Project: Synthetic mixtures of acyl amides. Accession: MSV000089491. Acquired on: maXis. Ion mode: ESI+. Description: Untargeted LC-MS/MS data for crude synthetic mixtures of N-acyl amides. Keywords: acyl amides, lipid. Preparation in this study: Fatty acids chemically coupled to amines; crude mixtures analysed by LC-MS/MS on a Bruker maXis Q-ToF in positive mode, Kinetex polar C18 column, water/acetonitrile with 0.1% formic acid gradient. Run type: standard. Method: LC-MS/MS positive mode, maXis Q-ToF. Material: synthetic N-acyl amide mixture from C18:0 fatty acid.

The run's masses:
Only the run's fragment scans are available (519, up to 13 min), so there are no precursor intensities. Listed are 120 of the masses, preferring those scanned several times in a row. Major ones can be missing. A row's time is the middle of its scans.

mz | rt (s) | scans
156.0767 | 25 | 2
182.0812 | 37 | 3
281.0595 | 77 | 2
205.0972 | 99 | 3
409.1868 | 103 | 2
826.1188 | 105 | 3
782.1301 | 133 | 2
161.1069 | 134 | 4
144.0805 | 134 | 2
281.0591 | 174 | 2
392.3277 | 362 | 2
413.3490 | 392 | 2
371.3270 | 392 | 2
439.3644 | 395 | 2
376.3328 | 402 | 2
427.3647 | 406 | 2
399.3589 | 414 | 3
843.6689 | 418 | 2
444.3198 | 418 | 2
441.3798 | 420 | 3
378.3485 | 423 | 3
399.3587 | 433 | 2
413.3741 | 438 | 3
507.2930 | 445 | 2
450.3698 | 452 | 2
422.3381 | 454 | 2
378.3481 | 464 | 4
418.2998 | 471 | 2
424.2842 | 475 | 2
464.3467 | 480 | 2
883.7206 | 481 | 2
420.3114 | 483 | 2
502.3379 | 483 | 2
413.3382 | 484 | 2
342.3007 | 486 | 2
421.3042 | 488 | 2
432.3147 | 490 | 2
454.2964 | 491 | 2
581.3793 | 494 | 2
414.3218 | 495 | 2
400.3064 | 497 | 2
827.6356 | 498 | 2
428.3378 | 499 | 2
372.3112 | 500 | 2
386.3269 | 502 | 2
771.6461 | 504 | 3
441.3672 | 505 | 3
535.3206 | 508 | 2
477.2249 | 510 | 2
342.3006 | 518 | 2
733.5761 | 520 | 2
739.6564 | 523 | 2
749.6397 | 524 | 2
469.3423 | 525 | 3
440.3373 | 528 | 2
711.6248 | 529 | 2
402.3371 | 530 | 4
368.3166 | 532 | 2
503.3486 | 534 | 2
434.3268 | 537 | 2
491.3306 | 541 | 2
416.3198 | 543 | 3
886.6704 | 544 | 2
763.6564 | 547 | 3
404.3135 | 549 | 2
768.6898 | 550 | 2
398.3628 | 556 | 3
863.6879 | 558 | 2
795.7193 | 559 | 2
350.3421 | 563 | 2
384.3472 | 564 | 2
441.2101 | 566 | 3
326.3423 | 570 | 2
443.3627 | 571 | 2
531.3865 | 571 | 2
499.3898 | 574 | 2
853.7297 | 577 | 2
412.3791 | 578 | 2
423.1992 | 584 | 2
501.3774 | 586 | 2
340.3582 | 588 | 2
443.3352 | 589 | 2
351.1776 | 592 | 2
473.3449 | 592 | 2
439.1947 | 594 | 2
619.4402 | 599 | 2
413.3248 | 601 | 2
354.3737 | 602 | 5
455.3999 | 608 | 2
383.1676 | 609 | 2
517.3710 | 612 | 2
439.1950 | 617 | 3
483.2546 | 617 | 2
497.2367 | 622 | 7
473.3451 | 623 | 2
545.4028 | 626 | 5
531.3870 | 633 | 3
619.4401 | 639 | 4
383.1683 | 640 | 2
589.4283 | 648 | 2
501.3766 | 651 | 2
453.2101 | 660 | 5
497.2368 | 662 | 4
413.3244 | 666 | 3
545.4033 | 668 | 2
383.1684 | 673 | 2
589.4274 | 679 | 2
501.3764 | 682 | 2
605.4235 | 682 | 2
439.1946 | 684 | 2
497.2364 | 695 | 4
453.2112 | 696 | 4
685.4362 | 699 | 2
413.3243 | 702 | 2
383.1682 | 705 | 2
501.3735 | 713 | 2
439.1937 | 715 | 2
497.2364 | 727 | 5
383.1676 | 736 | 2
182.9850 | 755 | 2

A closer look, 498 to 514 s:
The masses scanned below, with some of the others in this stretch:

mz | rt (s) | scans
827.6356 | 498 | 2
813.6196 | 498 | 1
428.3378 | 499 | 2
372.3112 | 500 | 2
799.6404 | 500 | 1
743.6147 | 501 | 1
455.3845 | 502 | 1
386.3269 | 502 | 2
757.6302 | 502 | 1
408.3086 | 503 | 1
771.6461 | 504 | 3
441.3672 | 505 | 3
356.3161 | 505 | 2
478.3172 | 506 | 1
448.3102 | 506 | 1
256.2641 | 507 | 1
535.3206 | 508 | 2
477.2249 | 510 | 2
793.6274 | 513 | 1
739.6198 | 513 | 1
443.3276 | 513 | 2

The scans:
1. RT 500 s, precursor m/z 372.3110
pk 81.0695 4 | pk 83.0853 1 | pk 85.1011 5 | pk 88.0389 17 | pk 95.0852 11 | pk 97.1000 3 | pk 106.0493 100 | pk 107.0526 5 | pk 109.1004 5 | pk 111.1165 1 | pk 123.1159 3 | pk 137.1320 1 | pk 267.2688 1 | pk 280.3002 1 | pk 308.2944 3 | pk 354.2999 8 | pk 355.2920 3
[M+H]+ of Ser-C18:0 (C21H41NO4); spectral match. OCC(NC(=O)CCCCCCCCCCCCCCCCC)C(=O)O Branching and double-bond position are not determined by this spectrum.
Peaks: 81.0695: C6H9+; 83.0853: C6H11+; 85.1011: C6H13+; 88.0389: C3H6NO2+; 95.0852: C7H11+; 97.1000: C7H13+; 106.0493: C3H8NO3+; 109.1004: C8H13+; 111.1165: C8H15+; 123.1159: C9H15+; 137.1320: C10H17+; 280.3002: C19H38N+ (loss of C2H4O4); 308.2944: C20H38NO+ (loss of CH2O2 + H2O); 354.2999: C21H40NO3+ (loss of H2O)

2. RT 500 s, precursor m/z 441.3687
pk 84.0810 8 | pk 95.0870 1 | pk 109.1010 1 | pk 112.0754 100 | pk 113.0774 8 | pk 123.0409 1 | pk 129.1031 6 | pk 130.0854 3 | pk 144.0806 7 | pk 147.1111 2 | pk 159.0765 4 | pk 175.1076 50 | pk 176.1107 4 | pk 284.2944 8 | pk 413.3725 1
[M+H]+ of C25H48N2O4; a weak lead is 6-(dodecanoylamino)-2-(heptanoylamino)hexanoic acid, CCCCCCCCCCCC(=O)NCCCCC(NC(=O)CCCCCC)C(=O)O or something close to it. Estimated probability 0.52. Class: Carboxylic acids and derivatives.
Peaks: 84.0810: C5H10N+; 112.0754: C6H10NO+; 144.0806: C10H10N+; 175.1076: C7H15N2O3+; 284.2944: C18H38NO+

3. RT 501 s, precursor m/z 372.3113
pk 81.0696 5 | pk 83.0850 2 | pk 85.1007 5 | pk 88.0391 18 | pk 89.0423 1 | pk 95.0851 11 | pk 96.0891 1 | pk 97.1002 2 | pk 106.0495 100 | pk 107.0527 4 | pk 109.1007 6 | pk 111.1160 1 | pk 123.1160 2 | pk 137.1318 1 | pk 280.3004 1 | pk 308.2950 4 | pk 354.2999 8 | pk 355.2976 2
Putatively Ser-C18:0 (C21H41NO4, [M+H]+): CCCCCCCCCCCCCCCCCC(=O)NC(CO)C(=O)O Branching and double-bond position are not determined by this spectrum.
Peaks: 81.0696: C6H9+; 83.0850: C6H11+; 85.1007: C6H13+; 88.0391: C3H6NO2+; 95.0851: C7H11+; 97.1002: C7H13+; 106.0495: C3H8NO3+; 109.1007: C8H13+; 111.1160: C8H15+; 123.1160: C9H15+; 137.1318: C10H17+; 308.2950: C20H38NO+ (loss of CH2O2 + H2O); 354.2999: C21H40NO3+ (loss of H2O)

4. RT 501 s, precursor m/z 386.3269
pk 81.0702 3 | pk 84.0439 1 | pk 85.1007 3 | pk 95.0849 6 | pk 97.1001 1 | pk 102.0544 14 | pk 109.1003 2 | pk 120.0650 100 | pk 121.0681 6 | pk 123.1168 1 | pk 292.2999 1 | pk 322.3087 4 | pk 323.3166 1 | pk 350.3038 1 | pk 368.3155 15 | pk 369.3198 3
The ion is C22H44NO4+. Estimated probability 1.00. Class: Carboxylic acids and derivatives.
Peaks: 95.0849: C7H11+; 102.0544: C4H8NO2+; 120.0650: C4H10NO3+; 368.3155: C22H42NO3+ (loss of H2O)

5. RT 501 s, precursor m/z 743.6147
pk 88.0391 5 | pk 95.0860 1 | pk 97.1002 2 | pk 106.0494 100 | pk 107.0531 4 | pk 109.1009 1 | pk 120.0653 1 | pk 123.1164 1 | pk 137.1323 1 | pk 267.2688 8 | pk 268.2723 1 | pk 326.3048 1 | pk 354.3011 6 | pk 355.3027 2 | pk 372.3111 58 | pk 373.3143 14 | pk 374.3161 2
Elutes with scan 1, and the two masses fit one molecule, C21H41NO4, as [M+H]+ there and [2M+H]+ here. That would make the ion C42H83N2O8+.
Peaks: 88.0391: C3H6NO2+; 106.0494: C3H8NO3+; 372.3111: C21H42NO4+

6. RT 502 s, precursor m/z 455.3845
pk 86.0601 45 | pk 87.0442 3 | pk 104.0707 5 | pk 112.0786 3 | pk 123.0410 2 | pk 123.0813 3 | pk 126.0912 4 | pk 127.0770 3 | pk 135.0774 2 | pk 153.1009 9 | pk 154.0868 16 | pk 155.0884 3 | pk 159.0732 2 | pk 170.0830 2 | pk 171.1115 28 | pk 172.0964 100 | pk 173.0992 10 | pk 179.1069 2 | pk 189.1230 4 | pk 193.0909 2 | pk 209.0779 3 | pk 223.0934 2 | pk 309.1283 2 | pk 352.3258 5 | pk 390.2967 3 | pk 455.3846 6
Ion formula probably C26H51N2O4+. Estimated probability 0.83.
Peaks: 86.0601: C4H8NO+; 104.0707: C4H10NO2+; 126.0912: C7H12NO+; 153.1009: C8H13N2O+; 154.0868: C8H12NO2+; 171.1115: C8H15N2O2+; 172.0964: C8H14NO3+; 455.3846: precursor

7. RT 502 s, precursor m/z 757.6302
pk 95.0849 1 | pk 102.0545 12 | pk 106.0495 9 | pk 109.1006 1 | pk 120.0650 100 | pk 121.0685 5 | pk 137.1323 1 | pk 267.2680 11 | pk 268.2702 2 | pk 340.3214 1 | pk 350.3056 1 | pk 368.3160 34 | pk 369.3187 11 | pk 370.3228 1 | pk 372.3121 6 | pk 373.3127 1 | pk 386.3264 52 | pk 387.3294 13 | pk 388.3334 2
Fragments with one fitting formula: 120.0650 C4H10NO3+, 106.0495 C3H8NO3+, 102.0545 C4H8NO2+. No confident formula. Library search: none.

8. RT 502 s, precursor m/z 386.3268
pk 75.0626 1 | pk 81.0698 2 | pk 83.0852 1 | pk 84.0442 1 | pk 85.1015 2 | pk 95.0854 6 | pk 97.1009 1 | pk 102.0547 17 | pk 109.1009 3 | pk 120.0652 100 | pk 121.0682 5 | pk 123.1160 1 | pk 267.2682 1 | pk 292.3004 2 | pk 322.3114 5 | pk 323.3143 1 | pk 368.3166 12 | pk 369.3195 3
The ion is C22H44NO4+. Estimated probability 1.00. Class: Carboxylic acids and derivatives.
Peaks: 95.0854: C7H11+; 102.0547: C4H8NO2+; 120.0652: C4H10NO3+

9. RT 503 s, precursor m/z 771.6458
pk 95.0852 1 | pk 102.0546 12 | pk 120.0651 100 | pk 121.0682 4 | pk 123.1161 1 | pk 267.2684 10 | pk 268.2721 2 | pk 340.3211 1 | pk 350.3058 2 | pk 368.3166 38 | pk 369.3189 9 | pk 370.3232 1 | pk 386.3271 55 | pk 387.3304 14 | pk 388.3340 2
The ion is C44H87N2O8+. Estimated probability 0.96. Class: Carboxylic acids and derivatives.
Peaks: 102.0546: C4H8NO2+; 120.0651: C4H10NO3+; 267.2684: C18H35O+; 368.3166: C25H40N2+•; 386.3271: C25H42N2O+•

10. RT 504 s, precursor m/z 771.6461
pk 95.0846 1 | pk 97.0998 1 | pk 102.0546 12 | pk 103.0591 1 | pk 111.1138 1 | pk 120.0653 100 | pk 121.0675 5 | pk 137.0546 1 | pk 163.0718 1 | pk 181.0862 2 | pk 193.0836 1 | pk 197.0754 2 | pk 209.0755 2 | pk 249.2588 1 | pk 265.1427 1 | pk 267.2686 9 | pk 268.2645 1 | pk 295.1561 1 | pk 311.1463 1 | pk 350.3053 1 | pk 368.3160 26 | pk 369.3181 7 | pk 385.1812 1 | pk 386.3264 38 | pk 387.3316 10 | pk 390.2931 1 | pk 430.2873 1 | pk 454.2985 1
The ion is C44H87N2O8+. Estimated probability 0.96. Class: Carboxylic acids and derivatives.
Peaks: 102.0546: C4H8NO2+; 120.0653: C4H10NO3+; 267.2686: C18H35O+; 368.3160: C22H42NO3+; 386.3264: C22H44NO4+

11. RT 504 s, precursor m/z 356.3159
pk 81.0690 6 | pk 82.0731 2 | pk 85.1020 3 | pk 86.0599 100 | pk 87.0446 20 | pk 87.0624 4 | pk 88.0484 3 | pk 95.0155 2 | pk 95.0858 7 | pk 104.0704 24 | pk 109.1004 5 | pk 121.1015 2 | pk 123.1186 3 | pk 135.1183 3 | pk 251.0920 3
Likely formula C21H41NO3 ([M+H]+, ion C21H42NO3+). Estimated probability 1.00. Class: Fatty Acyls.
Peaks: 81.0690: C6H9+; 86.0599: C4H8NO+; 87.0446: C4H7O2+; 95.0858: C7H11+; 104.0704: C4H10NO2+; 109.1004: C8H13+

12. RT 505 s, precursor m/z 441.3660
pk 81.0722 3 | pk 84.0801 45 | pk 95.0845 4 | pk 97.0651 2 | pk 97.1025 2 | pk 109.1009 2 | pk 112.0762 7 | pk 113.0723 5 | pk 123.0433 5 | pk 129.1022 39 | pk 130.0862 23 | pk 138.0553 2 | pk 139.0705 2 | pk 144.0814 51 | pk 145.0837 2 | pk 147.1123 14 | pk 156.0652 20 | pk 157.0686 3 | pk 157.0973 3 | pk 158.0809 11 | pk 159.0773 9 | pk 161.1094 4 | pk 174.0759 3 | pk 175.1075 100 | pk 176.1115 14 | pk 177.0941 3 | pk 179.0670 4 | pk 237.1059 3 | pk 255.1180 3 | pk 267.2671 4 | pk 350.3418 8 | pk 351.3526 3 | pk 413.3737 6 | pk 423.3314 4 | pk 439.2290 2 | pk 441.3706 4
Fragments with one fitting formula: 158.0809 C7H12NO3+, 156.0652 C7H10NO3+, 147.1123 C6H15N2O2+, 130.0862 C6H12NO2+, 129.1022 C6H13N2O+, 84.0801 C5H10N+. Possible markers: 84.0801 (lysine or pipecolate immonium). No confident formula. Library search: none.

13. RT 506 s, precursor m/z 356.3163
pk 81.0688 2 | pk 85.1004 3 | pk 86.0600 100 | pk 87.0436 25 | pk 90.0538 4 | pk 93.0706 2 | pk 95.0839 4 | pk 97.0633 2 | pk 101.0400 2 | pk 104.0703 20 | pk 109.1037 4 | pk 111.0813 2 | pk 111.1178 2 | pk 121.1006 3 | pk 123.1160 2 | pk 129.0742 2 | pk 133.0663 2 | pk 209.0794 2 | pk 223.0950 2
Likely formula C21H41NO3 ([M+H]+, ion C21H42NO3+). Estimated probability 0.99. Class: Fatty Acyls.
Peaks: 86.0600: C4H8NO+; 87.0436: C4H7O2+; 104.0703: C4H10NO2+

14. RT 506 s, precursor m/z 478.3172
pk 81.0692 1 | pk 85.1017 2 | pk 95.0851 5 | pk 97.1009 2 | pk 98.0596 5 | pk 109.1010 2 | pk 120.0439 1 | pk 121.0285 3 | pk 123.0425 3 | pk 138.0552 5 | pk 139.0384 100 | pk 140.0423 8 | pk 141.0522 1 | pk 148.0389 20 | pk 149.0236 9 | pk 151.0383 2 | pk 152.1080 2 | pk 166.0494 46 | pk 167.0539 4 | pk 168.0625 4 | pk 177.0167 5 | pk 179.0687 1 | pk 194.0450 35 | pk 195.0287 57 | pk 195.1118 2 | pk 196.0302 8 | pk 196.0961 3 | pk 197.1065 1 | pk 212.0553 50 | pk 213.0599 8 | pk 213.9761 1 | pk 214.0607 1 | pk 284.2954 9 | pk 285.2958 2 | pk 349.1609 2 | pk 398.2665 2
Ion formula probably C27H44NO6+. Estimated probability 0.67.
Peaks: 95.0851: C7H11+; 98.0596: C5H8NO+; 138.0552: C7H8NO2+; 139.0384: C7H7O3+; 148.0389: C8H6NO2+; 149.0236: C8H5O3+; 166.0494: C8H8NO3+; 194.0450: C9H8NO4+; 195.0287: C9H7O5+; 212.0553: C9H10NO5+

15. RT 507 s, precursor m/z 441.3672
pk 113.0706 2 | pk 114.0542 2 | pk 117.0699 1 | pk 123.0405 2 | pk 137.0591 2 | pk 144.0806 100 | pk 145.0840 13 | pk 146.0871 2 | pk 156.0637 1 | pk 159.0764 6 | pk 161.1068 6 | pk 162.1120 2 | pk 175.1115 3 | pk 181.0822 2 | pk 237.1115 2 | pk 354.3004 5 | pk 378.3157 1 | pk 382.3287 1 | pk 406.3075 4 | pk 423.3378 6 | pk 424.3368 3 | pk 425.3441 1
Likely formula C25H48N2O4 ([M+H]+, ion C25H49N2O4+). A better scan would help confirm this. Estimated probability 0.71.
Peaks: 144.0806: C10H10N+; 159.0764: C6H11N2O3+; 161.1068: C10H13N2+; 354.3004: C21H40NO3+ (loss of C4H9NO)

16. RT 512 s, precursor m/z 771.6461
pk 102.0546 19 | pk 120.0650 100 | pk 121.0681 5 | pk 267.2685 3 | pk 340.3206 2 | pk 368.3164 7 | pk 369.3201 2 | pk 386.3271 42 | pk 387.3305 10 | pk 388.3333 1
The ion is C44H87N2O8+. Estimated probability 0.96. Class: Carboxylic acids and derivatives.
Peaks: 102.0546: C4H8NO2+; 120.0650: C4H10NO3+; 386.3271: C25H42N2O+•

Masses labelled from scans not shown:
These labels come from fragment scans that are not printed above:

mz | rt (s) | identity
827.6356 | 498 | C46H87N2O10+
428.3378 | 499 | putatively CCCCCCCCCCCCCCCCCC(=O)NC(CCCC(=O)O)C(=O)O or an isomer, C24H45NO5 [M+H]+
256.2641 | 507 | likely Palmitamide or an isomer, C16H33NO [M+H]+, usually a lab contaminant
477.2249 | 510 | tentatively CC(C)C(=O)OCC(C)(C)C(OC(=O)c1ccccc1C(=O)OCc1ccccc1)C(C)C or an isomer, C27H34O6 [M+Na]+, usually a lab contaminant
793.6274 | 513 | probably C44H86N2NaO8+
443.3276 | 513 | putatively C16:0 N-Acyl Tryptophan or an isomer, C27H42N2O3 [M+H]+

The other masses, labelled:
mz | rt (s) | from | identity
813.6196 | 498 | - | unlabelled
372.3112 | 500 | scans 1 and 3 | putatively Ser-C18:0 or an isomer, C21H41NO4 [M+H]+
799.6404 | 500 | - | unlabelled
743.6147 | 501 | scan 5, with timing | probably [2M+H]+ of the molecule that gives 372.3112 (putatively Ser-C18:0 or an isomer)
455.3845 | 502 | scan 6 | tentatively C26H51N2O4+
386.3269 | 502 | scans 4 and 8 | C22H44NO4+
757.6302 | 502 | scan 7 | unlabelled
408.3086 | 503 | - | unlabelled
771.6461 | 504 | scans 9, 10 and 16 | C44H87N2O8+
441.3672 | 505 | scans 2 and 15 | tentatively 6-(dodecanoylamino)-2-(heptanoylamino)hexanoic acid or an isomer, C25H48N2O4 [M+H]+
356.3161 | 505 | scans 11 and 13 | probably C21H41NO3 [M+H]+
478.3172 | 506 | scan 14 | tentatively C27H44NO6+
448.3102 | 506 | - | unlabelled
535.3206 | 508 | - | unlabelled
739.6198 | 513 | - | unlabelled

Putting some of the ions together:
- At 500 s, 2 masses probably come from one molecule, putatively Ser-C18:0 or an isomer (C21H41NO4): 372.3112 [M+H]+ and 743.6147 [2M+H]+.